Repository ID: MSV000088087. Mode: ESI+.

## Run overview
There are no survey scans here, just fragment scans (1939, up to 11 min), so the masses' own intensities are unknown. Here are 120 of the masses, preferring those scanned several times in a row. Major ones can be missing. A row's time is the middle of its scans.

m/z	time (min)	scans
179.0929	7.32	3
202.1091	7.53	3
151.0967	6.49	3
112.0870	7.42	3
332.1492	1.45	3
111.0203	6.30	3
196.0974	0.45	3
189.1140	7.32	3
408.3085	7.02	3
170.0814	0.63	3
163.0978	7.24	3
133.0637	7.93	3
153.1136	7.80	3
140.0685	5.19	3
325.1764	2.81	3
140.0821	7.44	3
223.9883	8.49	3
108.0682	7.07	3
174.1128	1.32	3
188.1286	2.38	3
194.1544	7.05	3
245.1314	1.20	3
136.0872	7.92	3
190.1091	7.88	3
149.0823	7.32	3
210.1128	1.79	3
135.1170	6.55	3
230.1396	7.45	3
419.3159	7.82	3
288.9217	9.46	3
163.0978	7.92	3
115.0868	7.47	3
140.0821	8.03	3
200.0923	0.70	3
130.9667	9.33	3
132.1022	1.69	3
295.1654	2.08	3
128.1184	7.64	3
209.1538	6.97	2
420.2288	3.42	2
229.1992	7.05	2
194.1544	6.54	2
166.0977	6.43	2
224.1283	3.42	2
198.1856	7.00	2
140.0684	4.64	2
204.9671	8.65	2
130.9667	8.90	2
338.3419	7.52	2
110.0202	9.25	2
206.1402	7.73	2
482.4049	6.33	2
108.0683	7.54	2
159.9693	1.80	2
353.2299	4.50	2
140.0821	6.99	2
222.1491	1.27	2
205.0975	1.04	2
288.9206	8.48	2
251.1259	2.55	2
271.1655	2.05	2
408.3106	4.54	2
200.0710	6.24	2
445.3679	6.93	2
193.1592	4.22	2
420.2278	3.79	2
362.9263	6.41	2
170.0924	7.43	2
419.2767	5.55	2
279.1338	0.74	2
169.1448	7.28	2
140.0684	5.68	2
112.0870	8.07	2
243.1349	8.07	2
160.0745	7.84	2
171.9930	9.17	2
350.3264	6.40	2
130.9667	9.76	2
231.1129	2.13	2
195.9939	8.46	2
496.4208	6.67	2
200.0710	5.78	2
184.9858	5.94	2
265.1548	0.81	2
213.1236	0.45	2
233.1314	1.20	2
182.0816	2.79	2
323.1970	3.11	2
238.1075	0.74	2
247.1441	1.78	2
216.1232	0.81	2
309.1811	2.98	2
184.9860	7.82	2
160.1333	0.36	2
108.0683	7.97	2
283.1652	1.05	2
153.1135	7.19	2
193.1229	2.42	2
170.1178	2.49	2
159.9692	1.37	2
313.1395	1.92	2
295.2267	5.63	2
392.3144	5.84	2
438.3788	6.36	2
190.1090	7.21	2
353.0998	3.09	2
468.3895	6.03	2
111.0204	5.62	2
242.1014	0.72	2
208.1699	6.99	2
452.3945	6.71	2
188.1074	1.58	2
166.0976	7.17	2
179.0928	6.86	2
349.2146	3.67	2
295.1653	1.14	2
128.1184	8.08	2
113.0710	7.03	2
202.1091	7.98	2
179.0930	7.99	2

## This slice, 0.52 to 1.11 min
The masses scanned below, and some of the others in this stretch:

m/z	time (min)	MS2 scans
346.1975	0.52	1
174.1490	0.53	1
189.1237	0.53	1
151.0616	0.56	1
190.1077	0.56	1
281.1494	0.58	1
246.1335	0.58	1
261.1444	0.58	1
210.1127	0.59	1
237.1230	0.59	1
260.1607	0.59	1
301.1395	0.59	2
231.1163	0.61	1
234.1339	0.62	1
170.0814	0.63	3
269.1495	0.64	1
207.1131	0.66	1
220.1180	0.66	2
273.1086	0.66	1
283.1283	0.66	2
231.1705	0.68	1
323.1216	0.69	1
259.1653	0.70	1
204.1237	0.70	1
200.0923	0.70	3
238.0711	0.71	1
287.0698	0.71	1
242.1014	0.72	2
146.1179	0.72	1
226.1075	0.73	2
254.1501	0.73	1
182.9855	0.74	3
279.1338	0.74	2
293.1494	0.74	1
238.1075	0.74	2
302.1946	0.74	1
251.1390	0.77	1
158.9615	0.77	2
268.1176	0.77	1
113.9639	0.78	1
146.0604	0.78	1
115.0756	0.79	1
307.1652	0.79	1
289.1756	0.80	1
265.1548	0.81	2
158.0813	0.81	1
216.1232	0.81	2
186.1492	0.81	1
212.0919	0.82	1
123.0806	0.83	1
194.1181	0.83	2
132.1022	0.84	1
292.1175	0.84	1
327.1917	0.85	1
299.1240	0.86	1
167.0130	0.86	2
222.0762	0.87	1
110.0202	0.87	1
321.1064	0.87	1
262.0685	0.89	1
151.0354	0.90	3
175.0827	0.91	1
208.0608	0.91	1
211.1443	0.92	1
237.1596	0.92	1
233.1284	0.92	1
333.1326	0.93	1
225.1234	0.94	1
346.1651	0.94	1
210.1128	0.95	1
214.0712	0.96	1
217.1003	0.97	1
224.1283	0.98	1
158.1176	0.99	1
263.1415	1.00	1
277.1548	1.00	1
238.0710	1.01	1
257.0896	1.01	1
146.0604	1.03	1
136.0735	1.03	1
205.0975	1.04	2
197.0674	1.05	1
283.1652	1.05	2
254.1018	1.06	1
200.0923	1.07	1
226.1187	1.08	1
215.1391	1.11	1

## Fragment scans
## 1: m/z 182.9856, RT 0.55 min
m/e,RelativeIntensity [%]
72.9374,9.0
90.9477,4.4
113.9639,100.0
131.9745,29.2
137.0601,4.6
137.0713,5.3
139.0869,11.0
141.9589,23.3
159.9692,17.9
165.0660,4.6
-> Likely inorganic or metal-containing ion.

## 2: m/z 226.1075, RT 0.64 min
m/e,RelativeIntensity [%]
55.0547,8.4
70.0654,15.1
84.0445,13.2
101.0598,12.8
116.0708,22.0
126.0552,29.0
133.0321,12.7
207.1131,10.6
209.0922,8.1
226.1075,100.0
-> Ion formula C11H16NO4+; adduct and structure open.
Assigned peaks: 55.0547: C4H7+ | 70.0654: C4H8N+ | 84.0445: C4H6NO+ | 101.0598: C5H9O2+ | 116.0708: C5H10NO2+ | 126.0552: C6H8NO2+ | 226.1075: C11H16NO4+ (precursor)

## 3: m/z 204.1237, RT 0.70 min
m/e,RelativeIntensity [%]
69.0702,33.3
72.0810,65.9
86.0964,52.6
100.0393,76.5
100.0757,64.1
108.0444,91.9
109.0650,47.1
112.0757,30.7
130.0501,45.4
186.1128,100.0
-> Ion formula C9H18NO4+; adduct and structure open. This scan alone may not settle the call.
Assigned peaks: 69.0702: C5H9+ | 72.0810: C4H10N+ | 86.0964: C5H12N+ | 100.0393: C4H6NO2+ | 100.0757: C5H10NO+ | 108.0444: C6H6NO+ | 109.0650: C7H9O+ | 112.0757: C6H10NO+ | 130.0501: C5H8NO3+ | 186.1128: C9H16NO3+

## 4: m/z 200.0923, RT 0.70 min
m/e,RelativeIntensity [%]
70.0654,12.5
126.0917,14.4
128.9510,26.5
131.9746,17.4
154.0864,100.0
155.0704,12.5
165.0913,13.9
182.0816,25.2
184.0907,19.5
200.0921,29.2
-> Ion formula probably C9H14NO4+. Likely class: Carboxylic acids and derivatives.
Assigned peaks: 70.0654: C4H8N+ | 126.0917: C7H12NO+ | 154.0864: C8H12NO2+ | 155.0704: C8H11O3+ | 182.0816: C9H12NO3+ | 200.0921: C9H14NO4+ (precursor)

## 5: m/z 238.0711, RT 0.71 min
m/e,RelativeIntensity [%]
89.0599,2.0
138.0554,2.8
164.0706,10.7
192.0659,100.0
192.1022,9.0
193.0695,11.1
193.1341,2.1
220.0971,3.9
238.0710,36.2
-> Ion formula C11H12NO5+; adduct and structure open.
Assigned peaks: 164.0706: C9H10NO2+ | 192.0659: C10H10NO3+ | 238.0710: C11H12NO5+ (precursor)

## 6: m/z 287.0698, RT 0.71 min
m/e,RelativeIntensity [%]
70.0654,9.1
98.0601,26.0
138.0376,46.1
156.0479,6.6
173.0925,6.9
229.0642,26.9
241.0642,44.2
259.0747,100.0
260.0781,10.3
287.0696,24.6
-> Ion C11H15N2O5S+, likely [M+H]+ of C11H14N2O5S; structure open.
Assigned peaks: 70.0654: C4H8N+ | 98.0601: C5H8NO+ | 138.0376: C7H8NS+ | 156.0479: C7H10NOS+ | 173.0925: C7H13N2O3+ | 229.0642: C9H13N2O3S+ | 241.0642: C10H13N2O3S+ | 259.0747: C10H15N2O4S+ | 287.0696: C11H15N2O5S+ (precursor)

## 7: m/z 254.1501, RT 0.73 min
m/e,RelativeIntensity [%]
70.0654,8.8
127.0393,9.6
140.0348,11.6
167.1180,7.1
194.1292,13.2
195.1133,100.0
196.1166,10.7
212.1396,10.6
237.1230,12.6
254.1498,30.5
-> Ion C12H20N3O3+, likely [M+H]+ of C12H19N3O3; structure open.
Assigned peaks: 70.0654: C4H8N+ | 127.0393: C6H7O3+ | 140.0348: C6H6NO3+ | 167.1180: C9H15N2O+ | 194.1292: C10H16N3O+ | 195.1133: C10H15N2O2+ | 212.1396: C10H18N3O2+ | 237.1230: C12H17N2O3+ | 254.1498: C12H20N3O3+ (precursor)
Candidates for C12H19N3O3 [M+H]+, with the chance of each: CC(=O)NCCCC1NC(=O)C2CCCN2C1=O (in silico) (0.22) | something else (0.78)

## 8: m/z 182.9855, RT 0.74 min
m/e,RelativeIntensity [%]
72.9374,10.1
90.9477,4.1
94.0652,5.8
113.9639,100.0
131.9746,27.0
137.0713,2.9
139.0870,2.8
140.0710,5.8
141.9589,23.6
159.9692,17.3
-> Likely inorganic or metal-containing ion.

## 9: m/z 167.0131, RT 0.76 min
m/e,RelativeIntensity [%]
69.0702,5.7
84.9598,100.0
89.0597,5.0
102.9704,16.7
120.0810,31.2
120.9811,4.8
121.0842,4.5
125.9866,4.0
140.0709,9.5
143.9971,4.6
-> Probably not a sample metabolite as such: calcium adduct ion, CaC5H7N2O2+.

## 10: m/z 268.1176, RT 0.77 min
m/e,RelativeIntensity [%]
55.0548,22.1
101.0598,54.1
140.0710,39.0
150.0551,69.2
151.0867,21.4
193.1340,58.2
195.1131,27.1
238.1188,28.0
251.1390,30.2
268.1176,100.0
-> Ion formula probably C13H18NO5+.
Assigned peaks: 55.0548: C4H7+ | 101.0598: C5H9O2+ | 140.0710: C7H10NO2+ | 150.0551: C8H8NO2+ | 268.1176: C13H18NO5+ (precursor)

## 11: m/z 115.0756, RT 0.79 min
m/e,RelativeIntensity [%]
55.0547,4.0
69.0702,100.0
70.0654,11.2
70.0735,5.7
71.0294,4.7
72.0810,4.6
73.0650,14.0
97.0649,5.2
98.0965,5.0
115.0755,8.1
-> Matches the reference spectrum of Gamma-Caprolactone. Formula C6H10O2, ion [M+H]+, structure CCC1CCC(=O)O1. (Organoheterocyclic compounds > Lactones).
Assigned peaks: 55.0547: C4H7+ | 69.0702: C5H9+ | 73.0650: C4H9O+ | 97.0649: C6H9O+ | 115.0755: C6H11O2+ (precursor)

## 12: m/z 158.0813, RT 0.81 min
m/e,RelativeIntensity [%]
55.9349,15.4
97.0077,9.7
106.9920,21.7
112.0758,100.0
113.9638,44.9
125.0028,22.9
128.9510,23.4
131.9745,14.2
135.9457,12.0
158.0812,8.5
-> Ion C7H12NO3+, likely [M+H]+ of C7H11NO3; structure open. Much of the strong signal is not assigned to this ion.

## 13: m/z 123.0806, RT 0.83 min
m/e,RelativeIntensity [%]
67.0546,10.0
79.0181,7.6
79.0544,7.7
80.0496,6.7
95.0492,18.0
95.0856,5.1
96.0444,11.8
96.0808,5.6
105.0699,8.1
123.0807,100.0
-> Ion C8H11O+, likely [M+H]+ of C8H10O; structure open.
Assigned peaks: 67.0546: C5H7+ | 79.0181: C5H3O+ | 79.0544: C6H7+ | 95.0492: C6H7O+ | 95.0856: C7H11+ | 105.0699: C8H9+ | 123.0807: C8H11O+ (precursor)
Candidates for C8H10O [M+H]+, with the chance of each: 4-Ethylphenol, CCc1ccc(O)cc1 (0.06) | 2-Phenylethanol, OCCc1ccccc1 (0.03) | 2-Ethylphenol, CCc1ccccc1O (0.03) | something else (0.88)

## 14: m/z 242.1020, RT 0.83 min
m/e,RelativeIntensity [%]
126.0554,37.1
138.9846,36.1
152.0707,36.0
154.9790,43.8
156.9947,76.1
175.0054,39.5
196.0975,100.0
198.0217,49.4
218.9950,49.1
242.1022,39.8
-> Ion formula probably C11H16NO5+.
Assigned peaks: 126.0554: C6H8NO2+ | 152.0707: C8H10NO2+ | 196.0975: C10H14NO3+ | 242.1022: C11H16NO5+ (precursor)

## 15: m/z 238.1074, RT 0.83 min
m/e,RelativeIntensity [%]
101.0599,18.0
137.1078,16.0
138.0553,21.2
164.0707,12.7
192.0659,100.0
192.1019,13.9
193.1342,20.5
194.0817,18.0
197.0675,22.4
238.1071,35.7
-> Ion C12H16NO4+, likely [M+H]+ of C12H15NO4; structure open.
Assigned peaks: 101.0599: C5H9O2+ | 138.0553: C7H8NO2+ | 164.0707: C9H10NO2+ | 192.0659: C10H10NO3+ | 192.1019: C11H14NO2+ | 194.0817: C10H12NO3+ | 238.1071: C12H16NO4+ (precursor)

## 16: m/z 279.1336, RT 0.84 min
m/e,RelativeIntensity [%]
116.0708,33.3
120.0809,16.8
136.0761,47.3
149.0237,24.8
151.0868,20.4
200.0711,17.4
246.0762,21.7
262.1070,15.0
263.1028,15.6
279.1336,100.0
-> Ion C14H19N2O4+, likely [M+H]+ of C14H18N2O4; structure open.
Assigned peaks: 116.0708: C5H10NO2+ | 120.0809: C8H10N+ | 136.0761: C8H10NO+ | 149.0237: C8H5O3+ | 151.0868: C8H11N2O+ | 200.0711: C12H10NO2+ | 262.1070: C14H16NO4+ | 263.1028: C13H15N2O4+ | 279.1336: C14H19N2O4+ (precursor)

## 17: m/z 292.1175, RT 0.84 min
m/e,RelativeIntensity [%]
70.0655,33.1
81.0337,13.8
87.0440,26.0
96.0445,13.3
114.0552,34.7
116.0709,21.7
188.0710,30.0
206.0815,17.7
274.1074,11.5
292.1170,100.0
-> Ion formula probably C15H18NO5+.
Assigned peaks: 70.0655: C4H8N+ | 81.0337: C5H5O+ | 87.0440: C4H7O2+ | 96.0445: C5H6NO+ | 114.0552: C5H8NO2+ | 116.0709: C5H10NO2+ | 188.0710: C11H10NO2+ | 206.0815: C11H12NO3+ | 274.1074: C15H16NO4+ | 292.1170: C15H18NO5+ (precursor)

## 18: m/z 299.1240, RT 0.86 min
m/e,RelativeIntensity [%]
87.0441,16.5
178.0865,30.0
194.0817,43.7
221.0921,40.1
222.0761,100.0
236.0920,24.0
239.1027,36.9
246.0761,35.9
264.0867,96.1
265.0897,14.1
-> Ion formula probably C13H19N2O6+.
Assigned peaks: 87.0441: C4H7O2+ | 178.0865: C10H12NO2+ | 194.0817: C10H12NO3+ | 221.0921: C11H13N2O3+ | 222.0761: C11H12NO4+ | 236.0920: C12H14NO4+ | 239.1027: C11H15N2O4+ | 246.0761: C13H12NO4+ | 264.0867: C13H14NO5+
Candidates for C13H15NO6 [M+NH4]+, with the chance of each: O=C(O)CCc1cc(O)c2n(c1=O)C(C(=O)O)CCC2 (0.16) | something else (0.84)

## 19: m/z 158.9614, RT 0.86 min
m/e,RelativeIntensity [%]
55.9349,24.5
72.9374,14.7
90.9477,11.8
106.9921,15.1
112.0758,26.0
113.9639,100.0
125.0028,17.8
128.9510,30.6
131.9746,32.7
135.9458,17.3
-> Likely salt cluster ion.

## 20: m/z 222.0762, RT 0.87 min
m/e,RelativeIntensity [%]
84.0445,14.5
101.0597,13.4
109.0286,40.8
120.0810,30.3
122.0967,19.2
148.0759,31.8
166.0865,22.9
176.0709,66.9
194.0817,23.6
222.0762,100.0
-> Ion formula C11H12NO4+; adduct and structure open.
Assigned peaks: 84.0445: C4H6NO+ | 101.0597: C5H9O2+ | 109.0286: C6H5O2+ | 120.0810: C8H10N+ | 122.0967: C8H12N+ | 148.0759: C9H10NO+ | 166.0865: C9H12NO2+ | 176.0709: C10H10NO2+ | 194.0817: C10H12NO3+ | 222.0762: C11H12NO4+ (precursor)

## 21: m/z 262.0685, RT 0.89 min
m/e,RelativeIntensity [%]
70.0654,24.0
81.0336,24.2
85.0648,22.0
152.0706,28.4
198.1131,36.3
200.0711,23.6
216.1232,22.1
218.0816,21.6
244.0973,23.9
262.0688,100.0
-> Ion formula probably C11H13NNaO5+. Another ion of the same compound would help confirm this.
Assigned peaks: 70.0654: C4H8N+ | 81.0336: C5H5O+ | 85.0648: C5H9O+ | 152.0706: C8H10NO2+ | 262.0688: C11H13NNaO5+ (precursor)

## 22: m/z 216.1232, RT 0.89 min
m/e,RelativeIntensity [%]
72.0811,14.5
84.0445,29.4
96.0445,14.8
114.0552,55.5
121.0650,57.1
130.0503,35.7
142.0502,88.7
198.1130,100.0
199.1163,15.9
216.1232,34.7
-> Ion C10H18NO4+, likely [M+H]+ of C10H17NO4; structure open.
Assigned peaks: 72.0811: C4H10N+ | 84.0445: C4H6NO+ | 96.0445: C5H6NO+ | 114.0552: C5H8NO2+ | 121.0650: C8H9O+ | 130.0503: C5H8NO3+ | 142.0502: C6H8NO3+ | 198.1130: C10H16NO3+ | 216.1232: C10H18NO4+ (precursor)
Candidates for C10H17NO4 [M+H]+, with the chance of each: CC(C)(O)CCN1C(=O)CCC1C(=O)O (0.42) | something else (0.58)

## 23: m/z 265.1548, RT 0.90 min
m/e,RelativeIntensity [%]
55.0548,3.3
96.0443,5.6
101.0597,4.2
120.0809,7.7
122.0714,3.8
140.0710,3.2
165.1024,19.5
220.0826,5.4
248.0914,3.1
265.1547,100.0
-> Ion formula probably C14H21N2O3+.
Assigned peaks: 55.0548: C4H7+ | 96.0443: C5H6NO+ | 101.0597: C5H9O2+ | 120.0809: C8H10N+ | 140.0710: C7H10NO2+ | 165.1024: C9H13N2O+ | 265.1547: C14H21N2O3+ (precursor)

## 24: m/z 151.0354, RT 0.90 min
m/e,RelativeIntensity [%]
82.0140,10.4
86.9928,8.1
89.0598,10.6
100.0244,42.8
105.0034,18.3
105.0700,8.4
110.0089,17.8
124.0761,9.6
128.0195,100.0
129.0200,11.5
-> Probably not a sample metabolite as such: magnesium adduct ion, MgC5H7N2O2+.

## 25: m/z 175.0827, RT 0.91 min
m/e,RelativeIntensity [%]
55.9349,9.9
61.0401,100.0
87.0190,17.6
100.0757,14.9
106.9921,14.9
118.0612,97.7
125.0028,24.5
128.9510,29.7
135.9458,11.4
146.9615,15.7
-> Ion C5H11N4O3+, likely [M+H]+ of C5H10N4O3; structure open.
Assigned peaks: 87.0190: C2H3N2O2+ | 118.0612: C3H8N3O2+
Candidates for C5H10N4O3 [M+H]+, with the chance of each: 1,3-bis(methylcarbamoyl)urea, CNC(=O)NC(=O)NC(=O)NC (0.32) | something else (0.68)

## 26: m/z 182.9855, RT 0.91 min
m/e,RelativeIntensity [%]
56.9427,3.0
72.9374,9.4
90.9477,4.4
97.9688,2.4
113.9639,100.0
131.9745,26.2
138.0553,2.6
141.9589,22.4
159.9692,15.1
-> Likely inorganic or metal-containing ion.

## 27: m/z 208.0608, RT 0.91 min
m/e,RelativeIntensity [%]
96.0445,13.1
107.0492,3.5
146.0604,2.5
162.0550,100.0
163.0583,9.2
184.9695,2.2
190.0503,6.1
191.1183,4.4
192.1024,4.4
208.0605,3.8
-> Ion C10H10NO4+, likely [M+H]+ of C10H9NO4; structure open.
Assigned peaks: 96.0445: C5H6NO+ | 162.0550: C9H8NO2+ | 190.0503: C10H8NO3+ | 208.0605: C10H10NO4+ (precursor)

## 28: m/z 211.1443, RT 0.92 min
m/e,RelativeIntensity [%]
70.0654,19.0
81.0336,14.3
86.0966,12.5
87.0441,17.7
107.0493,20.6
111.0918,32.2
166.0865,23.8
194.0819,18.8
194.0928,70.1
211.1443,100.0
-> Ion formula probably C11H19N2O2+.
Assigned peaks: 70.0654: C4H8N+ | 81.0336: C5H5O+ | 86.0966: C5H12N+ | 87.0441: C4H7O2+ | 107.0493: C7H7O+ | 111.0918: C6H11N2+ | 166.0865: C9H12NO2+ | 211.1443: C11H19N2O2+ (precursor)

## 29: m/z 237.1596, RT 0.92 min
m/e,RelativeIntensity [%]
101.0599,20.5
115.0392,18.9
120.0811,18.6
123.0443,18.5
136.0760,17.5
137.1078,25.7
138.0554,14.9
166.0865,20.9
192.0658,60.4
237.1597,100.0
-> Ion formula C13H21N2O2+; adduct and structure open. This scan alone may not settle the call.
Assigned peaks: 101.0599: C5H9O2+ | 120.0811: C8H10N+ | 123.0443: C7H7O2+ | 136.0760: C8H10NO+ | 137.1078: C8H13N2+ | 138.0554: C7H8NO2+ | 166.0865: C9H12NO2+ | 237.1597: C13H21N2O2+ (precursor)

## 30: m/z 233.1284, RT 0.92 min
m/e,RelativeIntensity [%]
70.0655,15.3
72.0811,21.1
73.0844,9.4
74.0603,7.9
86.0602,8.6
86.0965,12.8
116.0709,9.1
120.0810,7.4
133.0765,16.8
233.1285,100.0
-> Ion formula probably C13H17N2O2+.
Assigned peaks: 70.0655: C4H8N+ | 72.0811: C4H10N+ | 74.0603: C3H8NO+ | 86.0602: C4H8NO+ | 86.0965: C5H12N+ | 116.0709: C5H10NO2+ | 120.0810: C8H10N+ | 133.0765: C8H9N2+ | 233.1285: C13H17N2O2+ (precursor)

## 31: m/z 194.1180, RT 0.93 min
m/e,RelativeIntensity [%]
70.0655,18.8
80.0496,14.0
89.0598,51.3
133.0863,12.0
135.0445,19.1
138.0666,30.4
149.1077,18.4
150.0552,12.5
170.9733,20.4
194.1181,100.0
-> Ion formula probably C11H16NO2+.
Assigned peaks: 70.0655: C4H8N+ | 80.0496: C5H6N+ | 135.0445: C8H7O2+ | 150.0552: C8H8NO2+ | 194.1181: C11H16NO2+ (precursor)

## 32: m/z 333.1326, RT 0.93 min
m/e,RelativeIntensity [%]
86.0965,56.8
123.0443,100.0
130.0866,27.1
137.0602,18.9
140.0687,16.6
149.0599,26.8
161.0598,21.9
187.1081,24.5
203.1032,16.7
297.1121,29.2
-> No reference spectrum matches. No formula scored well. Mass differences fit 2 H2O to 297.1121. Small ions: 137.0602 C8H9O2+, 130.0866 C6H12NO2+, 123.0443 C7H7O2+, 86.0965 C5H12N+.

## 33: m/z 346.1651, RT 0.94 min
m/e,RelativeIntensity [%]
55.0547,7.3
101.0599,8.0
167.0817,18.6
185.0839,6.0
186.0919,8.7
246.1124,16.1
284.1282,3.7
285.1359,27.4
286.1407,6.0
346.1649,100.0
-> Ion formula probably C19H24NO5+. This scan alone may not settle the call.
Assigned peaks: 55.0547: C4H7+ | 101.0599: C5H9O2+ | 185.0839: C12H11NO+• | 186.0919: C12H12NO+ | 246.1124: C14H16NO3+ | 284.1282: C17H18NO3+ | 285.1359: C17H19NO3+• | 346.1649: C19H24NO5+ (precursor)

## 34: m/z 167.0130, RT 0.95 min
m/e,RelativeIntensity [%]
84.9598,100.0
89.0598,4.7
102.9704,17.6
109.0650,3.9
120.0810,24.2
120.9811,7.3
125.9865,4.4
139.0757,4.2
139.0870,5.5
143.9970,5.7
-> Probably not a sample metabolite as such: calcium adduct ion, CaC5H7N2O2+.

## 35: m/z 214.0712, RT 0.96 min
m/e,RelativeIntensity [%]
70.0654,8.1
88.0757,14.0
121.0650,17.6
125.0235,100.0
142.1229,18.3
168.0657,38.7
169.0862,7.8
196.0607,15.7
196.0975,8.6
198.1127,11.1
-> Ion C9H12NO5+, likely [M+H]+ of C9H11NO5; structure open. Likely class: Carboxylic acids and derivatives.
Assigned peaks: 70.0654: C4H8N+ | 121.0650: C8H9O+ | 125.0235: C6H5O3+ | 168.0657: C8H10NO3+ | 196.0607: C9H10NO4+
Candidates for C9H11NO5 [M+H]+, with the chance of each: CC(NC(=O)c1ccc(CO)o1)C(=O)O (in silico) (0.11) | something else (0.89)

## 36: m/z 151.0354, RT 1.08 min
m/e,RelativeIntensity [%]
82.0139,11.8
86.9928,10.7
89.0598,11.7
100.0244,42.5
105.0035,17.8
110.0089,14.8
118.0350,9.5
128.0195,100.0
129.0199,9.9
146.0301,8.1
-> Probably not a sample metabolite as such: magnesium adduct ion, MgC5H7N2O2+.

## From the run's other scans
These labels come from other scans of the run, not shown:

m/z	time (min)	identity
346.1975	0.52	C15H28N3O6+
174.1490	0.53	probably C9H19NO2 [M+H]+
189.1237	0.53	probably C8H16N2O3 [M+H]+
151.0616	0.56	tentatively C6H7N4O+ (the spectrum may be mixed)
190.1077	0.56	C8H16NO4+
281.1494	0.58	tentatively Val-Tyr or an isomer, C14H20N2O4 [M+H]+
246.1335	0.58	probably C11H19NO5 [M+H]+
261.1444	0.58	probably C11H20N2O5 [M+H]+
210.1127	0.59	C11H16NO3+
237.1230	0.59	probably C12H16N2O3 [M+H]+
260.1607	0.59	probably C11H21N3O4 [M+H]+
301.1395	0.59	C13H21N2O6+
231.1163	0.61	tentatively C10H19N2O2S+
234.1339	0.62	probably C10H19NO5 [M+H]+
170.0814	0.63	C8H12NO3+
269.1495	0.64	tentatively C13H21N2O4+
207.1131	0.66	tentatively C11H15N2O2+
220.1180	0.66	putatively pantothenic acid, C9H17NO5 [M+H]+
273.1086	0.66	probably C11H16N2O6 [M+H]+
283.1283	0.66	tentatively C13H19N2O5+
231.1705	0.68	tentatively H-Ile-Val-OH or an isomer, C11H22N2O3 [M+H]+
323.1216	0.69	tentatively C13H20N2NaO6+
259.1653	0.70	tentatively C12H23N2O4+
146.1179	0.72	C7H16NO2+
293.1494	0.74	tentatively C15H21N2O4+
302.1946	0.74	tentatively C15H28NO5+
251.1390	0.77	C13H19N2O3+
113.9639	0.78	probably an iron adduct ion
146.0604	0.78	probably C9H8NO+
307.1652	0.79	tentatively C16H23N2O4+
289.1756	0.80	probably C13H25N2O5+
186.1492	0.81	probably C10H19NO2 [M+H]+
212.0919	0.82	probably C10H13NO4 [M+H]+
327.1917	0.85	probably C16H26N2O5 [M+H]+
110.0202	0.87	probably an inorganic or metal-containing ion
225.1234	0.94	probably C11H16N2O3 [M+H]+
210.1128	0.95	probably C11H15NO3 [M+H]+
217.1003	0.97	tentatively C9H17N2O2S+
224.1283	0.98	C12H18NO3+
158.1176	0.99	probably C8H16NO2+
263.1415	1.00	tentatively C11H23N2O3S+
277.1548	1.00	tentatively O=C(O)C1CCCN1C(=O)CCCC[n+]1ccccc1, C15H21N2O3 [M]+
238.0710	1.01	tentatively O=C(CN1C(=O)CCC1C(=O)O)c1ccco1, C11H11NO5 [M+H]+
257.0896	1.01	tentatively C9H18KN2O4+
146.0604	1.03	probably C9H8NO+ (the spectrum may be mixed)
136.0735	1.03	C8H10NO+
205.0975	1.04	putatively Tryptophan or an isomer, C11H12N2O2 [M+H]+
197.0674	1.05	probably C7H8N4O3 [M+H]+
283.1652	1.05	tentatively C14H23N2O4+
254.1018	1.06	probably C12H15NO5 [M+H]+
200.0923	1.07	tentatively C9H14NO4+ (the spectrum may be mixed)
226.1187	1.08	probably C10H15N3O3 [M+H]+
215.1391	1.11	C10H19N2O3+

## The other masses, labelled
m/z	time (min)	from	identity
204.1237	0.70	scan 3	probably C9H18NO4+
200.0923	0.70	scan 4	tentatively C9H14NO4+
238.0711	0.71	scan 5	C11H12NO5+
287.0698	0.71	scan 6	probably C11H14N2O5S [M+H]+
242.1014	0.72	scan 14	tentatively C11H16NO5+
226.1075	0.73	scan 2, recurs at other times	C11H16NO4+ (perhaps background, or a peak's tail)
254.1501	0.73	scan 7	probably C12H19N3O3 [M+H]+
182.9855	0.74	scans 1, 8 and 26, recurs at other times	probably an inorganic or metal-containing ion (perhaps background, or a peak's tail)
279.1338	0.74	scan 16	probably C14H18N2O4 [M+H]+
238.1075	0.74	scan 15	probably C12H15NO4 [M+H]+
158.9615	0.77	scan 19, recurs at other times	probably a salt cluster ion (perhaps background, or a peak's tail)
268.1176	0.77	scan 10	tentatively C13H18NO5+
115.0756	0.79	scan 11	putatively Gamma-Caprolactone, C6H10O2 [M+H]+
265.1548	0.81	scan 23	tentatively C14H21N2O3+
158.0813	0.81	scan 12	probably C7H11NO3 [M+H]+ (the spectrum may be mixed)
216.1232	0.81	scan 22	probably C10H17NO4 [M+H]+
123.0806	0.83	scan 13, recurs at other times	probably C8H10O [M+H]+ (perhaps background, or a peak's tail)
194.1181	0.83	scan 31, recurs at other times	tentatively C11H16NO2+ (perhaps background, or a peak's tail)
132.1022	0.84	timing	probably [M+NH4]+ of the molecule that gives 115.0756 (putatively Gamma-Caprolactone)
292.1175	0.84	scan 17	tentatively C15H18NO5+
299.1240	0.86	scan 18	tentatively C13H19N2O6+
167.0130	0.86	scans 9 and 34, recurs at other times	probably a calcium adduct ion (perhaps background, or a peak's tail)
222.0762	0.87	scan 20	C11H12NO4+
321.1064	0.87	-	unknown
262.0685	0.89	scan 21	tentatively C11H13NNaO5+
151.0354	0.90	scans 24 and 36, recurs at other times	probably a magnesium adduct ion (perhaps background, or a peak's tail)
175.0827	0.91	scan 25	probably C5H10N4O3 [M+H]+
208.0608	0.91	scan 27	probably C10H9NO4 [M+H]+
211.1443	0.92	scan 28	tentatively C11H19N2O2+
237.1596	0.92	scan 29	probably C13H21N2O2+
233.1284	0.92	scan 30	tentatively C13H17N2O2+
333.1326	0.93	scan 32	unknown
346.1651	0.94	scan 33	tentatively C19H24NO5+
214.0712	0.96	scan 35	probably C9H11NO5 [M+H]+

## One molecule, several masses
- At 0.79 min, 2 masses probably come from one molecule, putatively Gamma-Caprolactone (C6H10O2): 115.0756 [M+H]+ and 132.1022 [M+NH4]+.